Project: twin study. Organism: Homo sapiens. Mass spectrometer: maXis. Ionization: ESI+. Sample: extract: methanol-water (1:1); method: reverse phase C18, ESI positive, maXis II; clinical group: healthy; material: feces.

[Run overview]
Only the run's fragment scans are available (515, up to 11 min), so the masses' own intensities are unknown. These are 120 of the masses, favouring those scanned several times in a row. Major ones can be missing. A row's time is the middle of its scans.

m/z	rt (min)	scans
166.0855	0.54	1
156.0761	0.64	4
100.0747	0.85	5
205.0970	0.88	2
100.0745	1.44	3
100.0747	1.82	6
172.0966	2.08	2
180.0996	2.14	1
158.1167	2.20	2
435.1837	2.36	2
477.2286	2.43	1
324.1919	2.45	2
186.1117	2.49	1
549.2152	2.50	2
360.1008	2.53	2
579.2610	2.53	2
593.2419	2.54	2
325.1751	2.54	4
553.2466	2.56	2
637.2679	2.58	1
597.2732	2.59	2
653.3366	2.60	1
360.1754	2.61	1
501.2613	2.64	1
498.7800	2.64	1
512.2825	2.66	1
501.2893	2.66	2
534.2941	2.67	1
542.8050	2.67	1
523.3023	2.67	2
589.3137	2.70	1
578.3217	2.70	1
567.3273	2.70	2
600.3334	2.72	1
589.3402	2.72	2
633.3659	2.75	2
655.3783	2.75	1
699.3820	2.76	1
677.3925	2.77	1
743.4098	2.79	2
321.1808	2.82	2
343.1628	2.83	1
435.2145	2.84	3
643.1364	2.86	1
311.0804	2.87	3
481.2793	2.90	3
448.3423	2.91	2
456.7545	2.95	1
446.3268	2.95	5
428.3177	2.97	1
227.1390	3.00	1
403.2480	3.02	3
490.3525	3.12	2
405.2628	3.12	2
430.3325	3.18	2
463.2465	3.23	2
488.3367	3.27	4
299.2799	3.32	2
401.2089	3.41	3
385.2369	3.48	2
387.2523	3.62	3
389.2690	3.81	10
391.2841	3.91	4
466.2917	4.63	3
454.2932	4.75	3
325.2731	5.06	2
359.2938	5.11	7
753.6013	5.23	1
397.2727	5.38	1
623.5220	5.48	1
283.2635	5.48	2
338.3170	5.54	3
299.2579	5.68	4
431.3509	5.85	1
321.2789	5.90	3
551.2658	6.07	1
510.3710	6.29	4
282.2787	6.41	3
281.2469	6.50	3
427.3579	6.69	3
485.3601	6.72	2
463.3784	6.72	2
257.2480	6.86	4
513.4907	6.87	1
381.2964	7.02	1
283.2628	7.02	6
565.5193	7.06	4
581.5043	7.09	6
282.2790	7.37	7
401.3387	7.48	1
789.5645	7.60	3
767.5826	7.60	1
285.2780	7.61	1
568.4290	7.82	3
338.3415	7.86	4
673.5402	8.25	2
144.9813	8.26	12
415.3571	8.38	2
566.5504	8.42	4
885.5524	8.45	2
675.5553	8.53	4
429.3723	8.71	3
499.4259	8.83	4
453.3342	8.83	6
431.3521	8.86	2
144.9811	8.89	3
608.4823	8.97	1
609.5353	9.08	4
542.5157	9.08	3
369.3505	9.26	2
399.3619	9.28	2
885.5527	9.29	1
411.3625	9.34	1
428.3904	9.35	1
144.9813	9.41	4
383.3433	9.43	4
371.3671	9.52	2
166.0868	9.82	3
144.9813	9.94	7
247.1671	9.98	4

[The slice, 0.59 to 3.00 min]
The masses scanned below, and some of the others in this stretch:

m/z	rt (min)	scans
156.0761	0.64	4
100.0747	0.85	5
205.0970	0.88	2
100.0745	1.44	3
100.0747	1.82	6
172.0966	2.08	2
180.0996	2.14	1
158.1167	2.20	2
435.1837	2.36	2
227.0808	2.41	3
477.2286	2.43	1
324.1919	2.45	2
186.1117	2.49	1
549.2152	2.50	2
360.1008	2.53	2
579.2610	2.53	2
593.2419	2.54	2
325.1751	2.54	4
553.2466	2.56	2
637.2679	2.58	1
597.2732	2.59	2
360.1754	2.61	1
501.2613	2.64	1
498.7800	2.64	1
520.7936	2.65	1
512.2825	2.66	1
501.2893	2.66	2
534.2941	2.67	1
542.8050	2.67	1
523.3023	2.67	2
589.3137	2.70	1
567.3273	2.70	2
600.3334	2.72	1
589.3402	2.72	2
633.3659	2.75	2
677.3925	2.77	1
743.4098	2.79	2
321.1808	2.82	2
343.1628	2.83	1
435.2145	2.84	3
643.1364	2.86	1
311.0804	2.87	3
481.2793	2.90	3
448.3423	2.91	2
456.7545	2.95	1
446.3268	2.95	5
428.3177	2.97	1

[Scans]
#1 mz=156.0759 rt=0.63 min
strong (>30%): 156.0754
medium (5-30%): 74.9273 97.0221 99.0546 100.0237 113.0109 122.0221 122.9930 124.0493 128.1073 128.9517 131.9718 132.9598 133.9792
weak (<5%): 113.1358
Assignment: Tentative composition C6H10N3O2+. This scan alone may not settle the call.

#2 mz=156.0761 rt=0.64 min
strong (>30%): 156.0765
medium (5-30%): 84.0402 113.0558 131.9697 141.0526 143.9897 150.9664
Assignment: Tentative composition C6H10N3O2+. This scan alone may not settle the call.

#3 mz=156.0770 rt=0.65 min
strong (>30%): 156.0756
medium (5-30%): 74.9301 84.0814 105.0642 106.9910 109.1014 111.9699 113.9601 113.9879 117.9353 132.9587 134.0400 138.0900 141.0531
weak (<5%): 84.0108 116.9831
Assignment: Tentative composition C6H10N3O2+. This scan alone may not settle the call.

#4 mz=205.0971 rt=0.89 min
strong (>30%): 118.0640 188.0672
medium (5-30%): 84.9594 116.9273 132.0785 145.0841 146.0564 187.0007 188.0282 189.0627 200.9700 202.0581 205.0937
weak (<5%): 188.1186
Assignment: Ion C11H13N2O2+, likely [M+H]+ of C11H12N2O2; structure open.

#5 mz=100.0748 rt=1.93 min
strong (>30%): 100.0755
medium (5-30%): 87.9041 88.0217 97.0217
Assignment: Tentative composition C5H10NO+. This scan alone may not settle the call.

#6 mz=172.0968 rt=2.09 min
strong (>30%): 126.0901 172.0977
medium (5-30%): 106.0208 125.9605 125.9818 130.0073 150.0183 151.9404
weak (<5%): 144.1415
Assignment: Ranked ion formulas (unconfirmed): C8H14NO3+, score 0.82. The first would be C8H13NO3 as [M+H]+. Neutral losses: CH2O2 to 126.0901.

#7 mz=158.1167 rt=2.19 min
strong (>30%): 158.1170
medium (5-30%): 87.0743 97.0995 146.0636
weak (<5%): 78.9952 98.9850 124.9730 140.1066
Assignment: Tentative composition C8H16NO2+. This scan alone may not settle the call.

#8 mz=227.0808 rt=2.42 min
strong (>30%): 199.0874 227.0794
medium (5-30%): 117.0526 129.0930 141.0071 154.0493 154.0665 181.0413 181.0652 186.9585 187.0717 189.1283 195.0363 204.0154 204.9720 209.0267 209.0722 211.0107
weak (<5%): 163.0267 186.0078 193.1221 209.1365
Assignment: Tentative composition C13H11N2O2+.

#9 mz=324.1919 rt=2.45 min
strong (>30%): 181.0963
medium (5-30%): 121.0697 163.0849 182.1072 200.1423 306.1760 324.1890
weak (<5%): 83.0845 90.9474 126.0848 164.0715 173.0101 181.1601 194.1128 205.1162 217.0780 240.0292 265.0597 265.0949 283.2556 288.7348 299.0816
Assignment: Ion C16H26N3O4+, likely [M+H]+ of C16H25N3O4; structure open. Estimated probability 0.77.
Assigned peaks: 324.1890 C16H26N3O4+ precursor; 200.1423 C14H18N+; 182.1072 C14H14+•; 181.0963 C9H13N2O2+; 163.0849 C9H11N2O+

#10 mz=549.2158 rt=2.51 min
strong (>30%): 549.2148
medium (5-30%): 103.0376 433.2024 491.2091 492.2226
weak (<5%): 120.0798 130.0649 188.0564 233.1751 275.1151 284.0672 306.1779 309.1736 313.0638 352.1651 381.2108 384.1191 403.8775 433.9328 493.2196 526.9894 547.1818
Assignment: Fragments with one fitting formula: 130.0649 C9H8N+, 120.0798 C8H10N+, 103.0376 C4H7O3+.

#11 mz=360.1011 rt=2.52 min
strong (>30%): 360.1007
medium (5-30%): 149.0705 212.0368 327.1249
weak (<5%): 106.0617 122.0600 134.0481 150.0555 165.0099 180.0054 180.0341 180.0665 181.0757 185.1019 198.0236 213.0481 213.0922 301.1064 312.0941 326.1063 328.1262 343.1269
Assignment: [M+H]+ of C17H17N3O4S, probably Omeprazole sulfide 5-carboxylic acid, COc1ccc2nc(SCc3ncc(C(=O)O)c(OC)c3C)[nH]c2c1. Estimated probability 0.79.
Ranked candidates for C17H17N3O4S [M+H]+: Omeprazole sulfide 5-carboxylic acid, COc1ccc2nc(SCc3ncc(C(=O)O)c(OC)c3C)[nH]c2c1 0.79; COC(=O)c1c[nH]c(CSc2nc3ccc(OC)cc3[nH]2)c(C)c1=O (in silico) 0.04; none of these 0.17
Assigned peaks: 360.1007 C17H18N3O4S+ precursor; 213.0481 C12H9N2S+; 212.0368 C9H10NO3S+ (*SCc1ncc(C(=O)O)c(OC)c1C); 198.0236 C11H6N2S+•; 181.0757 C12H9N2+; 180.0665 C12H8N2+•; 180.0341 C8H8N2OS+•; 149.0705 C8H9N2O+ (*c1nc2ccc(OC)cc2[nH]1); 122.0600 C7H8NO+

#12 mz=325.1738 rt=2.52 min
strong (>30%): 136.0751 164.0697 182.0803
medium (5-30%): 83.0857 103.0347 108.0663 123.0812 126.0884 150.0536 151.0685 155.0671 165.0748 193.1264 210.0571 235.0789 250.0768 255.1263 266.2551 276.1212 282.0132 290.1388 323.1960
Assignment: Ion C16H25N2O5+, likely [M+H]+ of C16H24N2O5; structure open. This scan alone may not settle the call. Estimated probability 0.72.
Assigned peaks: 290.1388 C16H20NO4+; 276.1212 C15H18NO4+; 182.0803 C9H12NO3+; 164.0697 C9H10NO2+; 150.0536 C8H8NO2+; 136.0751 C8H10NO+; 83.0857 C6H11+

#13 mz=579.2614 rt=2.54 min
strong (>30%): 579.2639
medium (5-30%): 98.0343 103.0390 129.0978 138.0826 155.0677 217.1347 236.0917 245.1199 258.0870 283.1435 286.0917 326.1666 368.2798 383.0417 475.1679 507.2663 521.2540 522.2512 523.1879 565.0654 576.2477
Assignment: Fragments with one fitting formula: 103.0390 C4H7O3+, 98.0343 C3H4N3O+.

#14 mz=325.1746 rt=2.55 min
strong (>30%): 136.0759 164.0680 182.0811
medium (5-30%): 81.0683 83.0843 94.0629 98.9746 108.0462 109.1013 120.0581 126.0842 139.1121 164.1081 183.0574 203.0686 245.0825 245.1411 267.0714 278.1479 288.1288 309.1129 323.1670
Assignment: Ion C16H25N2O5+, likely [M+H]+ of C16H24N2O5; structure open. This scan alone may not settle the call. Estimated probability 0.73.
Assigned peaks: 245.1411 C15H19NO2+•; 182.0811 C9H12NO3+; 139.1121 C9H15O+; 136.0759 C8H10NO+; 109.1013 C8H13+; 83.0843 C6H11+

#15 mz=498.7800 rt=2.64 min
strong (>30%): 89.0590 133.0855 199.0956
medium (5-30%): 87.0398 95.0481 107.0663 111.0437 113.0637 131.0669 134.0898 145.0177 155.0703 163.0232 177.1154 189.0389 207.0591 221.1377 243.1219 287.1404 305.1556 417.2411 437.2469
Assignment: Fragments with one fitting formula: 155.0703 C8H11O3+, 89.0590 C4H9O2+. Often a marker: 89.0590 (polyethylene glycol unit); isomers are possible.

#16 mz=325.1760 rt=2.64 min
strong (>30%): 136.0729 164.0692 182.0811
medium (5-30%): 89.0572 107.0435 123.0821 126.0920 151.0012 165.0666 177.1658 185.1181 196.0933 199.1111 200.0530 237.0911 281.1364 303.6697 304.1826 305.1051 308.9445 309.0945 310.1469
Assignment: Tentative composition C16H25N2O5+. Estimated probability 0.57.
Assigned peaks: 281.1364 C15H21O5+; 199.1111 C14H15O+; 182.0811 C9H12NO3+; 164.0692 C9H10NO2+

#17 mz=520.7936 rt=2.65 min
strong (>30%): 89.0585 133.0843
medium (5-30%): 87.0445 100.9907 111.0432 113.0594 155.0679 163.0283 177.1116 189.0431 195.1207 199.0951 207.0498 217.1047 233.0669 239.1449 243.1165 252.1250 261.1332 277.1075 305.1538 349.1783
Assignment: Fragments with one fitting formula: 89.0585 C4H9O2+, 87.0445 C4H7O2+. Often a marker: 89.0585 (polyethylene glycol unit); isomers are possible.

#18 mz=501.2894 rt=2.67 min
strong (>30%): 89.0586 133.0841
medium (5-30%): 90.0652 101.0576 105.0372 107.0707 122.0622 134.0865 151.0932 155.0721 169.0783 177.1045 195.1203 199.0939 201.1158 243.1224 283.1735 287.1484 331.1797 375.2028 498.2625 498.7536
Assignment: Tentative composition C22H45O12+. This scan alone may not settle the call.

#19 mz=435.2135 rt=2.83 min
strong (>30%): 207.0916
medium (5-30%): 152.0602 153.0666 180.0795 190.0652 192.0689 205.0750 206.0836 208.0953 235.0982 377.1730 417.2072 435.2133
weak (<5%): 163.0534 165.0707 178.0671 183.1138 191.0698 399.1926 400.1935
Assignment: Ion C23H27N6O3+, likely [M+H]+ of C23H26N6O3; structure open. Estimated probability 0.95.
Assigned peaks: 435.2133 C23H27N6O3+ precursor; 399.1926 C23H23N6O+; 207.0916 C14H11N2+; 206.0836 C14H10N2+•; 205.0750 C14H9N2+; 190.0652 C14H8N+; 180.0795 C13H10N+; 163.0534 C13H7+

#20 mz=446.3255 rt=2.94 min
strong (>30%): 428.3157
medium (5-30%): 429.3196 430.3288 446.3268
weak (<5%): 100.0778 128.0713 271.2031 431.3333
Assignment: Ion formula C27H44NO4+; adduct and structure open. Estimated probability 0.99. Class: Steroids and steroid derivatives.
Assigned peaks: 446.3268 C27H44NO4+ precursor; 428.3157 C27H42NO3+; 271.2031 C19H27O+

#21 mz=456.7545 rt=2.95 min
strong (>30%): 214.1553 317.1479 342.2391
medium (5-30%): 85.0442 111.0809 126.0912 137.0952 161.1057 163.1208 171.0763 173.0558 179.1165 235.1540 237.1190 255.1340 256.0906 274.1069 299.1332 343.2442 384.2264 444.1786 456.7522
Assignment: Fragments with one fitting formula: 126.0912 C7H12NO+, 111.0809 C7H11O+.

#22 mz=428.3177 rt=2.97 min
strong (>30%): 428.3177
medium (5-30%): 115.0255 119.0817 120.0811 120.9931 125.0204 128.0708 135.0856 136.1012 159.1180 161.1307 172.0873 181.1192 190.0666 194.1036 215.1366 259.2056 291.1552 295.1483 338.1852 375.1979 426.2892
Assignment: Fragments with one fitting formula: 128.0708 C6H10NO2+, 120.0811 C8H10N+. Often a marker: 120.0811 (phenylalanine immonium); isomers are possible.

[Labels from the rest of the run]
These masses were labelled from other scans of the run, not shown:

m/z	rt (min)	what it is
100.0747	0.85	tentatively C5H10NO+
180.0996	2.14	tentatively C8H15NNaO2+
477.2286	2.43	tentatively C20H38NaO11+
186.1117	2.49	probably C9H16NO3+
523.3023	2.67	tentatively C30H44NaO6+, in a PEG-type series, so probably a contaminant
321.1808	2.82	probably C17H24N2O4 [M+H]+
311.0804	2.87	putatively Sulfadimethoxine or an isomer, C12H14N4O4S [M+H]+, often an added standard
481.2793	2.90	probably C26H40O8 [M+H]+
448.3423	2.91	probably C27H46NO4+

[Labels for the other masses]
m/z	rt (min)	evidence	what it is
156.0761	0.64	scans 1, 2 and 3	tentatively C6H10N3O2+
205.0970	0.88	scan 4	probably C11H12N2O2 [M+H]+
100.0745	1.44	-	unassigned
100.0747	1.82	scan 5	tentatively C5H10NO+
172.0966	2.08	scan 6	unassigned
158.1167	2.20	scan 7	tentatively C8H16NO2+
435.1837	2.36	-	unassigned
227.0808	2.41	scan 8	tentatively C13H11N2O2+
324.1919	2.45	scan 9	probably C16H25N3O4 [M+H]+
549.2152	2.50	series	likely a PEG-type polymer or detergent, one of a series with steps of C2H4O
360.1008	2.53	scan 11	likely Omeprazole sulfide 5-carboxylic acid, C17H17N3O4S [M+H]+
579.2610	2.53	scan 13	unassigned
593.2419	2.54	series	likely a PEG-type polymer or detergent, one of a series with steps of C2H4O
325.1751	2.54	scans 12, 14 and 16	probably C16H24N2O5 [M+H]+
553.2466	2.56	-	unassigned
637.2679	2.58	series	likely a PEG-type polymer or detergent, one of a series with steps of C2H4O
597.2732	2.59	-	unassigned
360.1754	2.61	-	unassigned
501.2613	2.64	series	likely a PEG-type polymer or detergent, one of a series with steps of C2H4O
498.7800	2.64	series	likely a PEG-type polymer or detergent, one of a series with steps of C2H4O
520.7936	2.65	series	likely a PEG-type polymer or detergent, one of a series with steps of C2H4O
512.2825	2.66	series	likely a PEG-type polymer or detergent, one of a series with steps of C2H4O
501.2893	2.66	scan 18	tentatively C22H45O12+, in a PEG-type series, so probably a contaminant
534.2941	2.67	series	likely a PEG-type polymer or detergent, one of a series with steps of C2H4O
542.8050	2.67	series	likely a PEG-type polymer or detergent, one of a series with steps of C2H4O
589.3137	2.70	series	likely a PEG-type polymer or detergent, one of a series with steps of C2H4O
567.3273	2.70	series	likely a PEG-type polymer or detergent, one of a series with steps of C2H4O
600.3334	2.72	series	likely a PEG-type polymer or detergent, one of a series with steps of C2H4O
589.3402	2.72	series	likely a PEG-type polymer or detergent, one of a series with steps of C2H4O
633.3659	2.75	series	likely a PEG-type polymer or detergent, one of a series with steps of C2H4O
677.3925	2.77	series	likely a PEG-type polymer or detergent, one of a series with steps of C2H4O
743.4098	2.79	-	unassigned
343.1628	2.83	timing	probably [M+Na]+ of the molecule that gives 321.1808 (C17H24N2O4)
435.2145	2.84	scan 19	probably C23H26N6O3 [M+H]+
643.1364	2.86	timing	probably [2M+Na]+ of the molecule that gives 311.0804 (putatively Sulfadimethoxine or an isomer), often an added standard
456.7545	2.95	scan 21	unassigned
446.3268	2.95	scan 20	C27H44NO4+
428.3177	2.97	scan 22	unassigned

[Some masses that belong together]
- At 2.82 min, 2 masses probably come from one molecule, C17H24N2O4: 321.1808 [M+H]+ and 343.1628 [M+Na]+.
- At 2.87 min, 2 masses probably come from one molecule, putatively Sulfadimethoxine or an isomer (C12H14N4O4S), often an added standard: 311.0804 [M+H]+ and 643.1364 [2M+Na]+.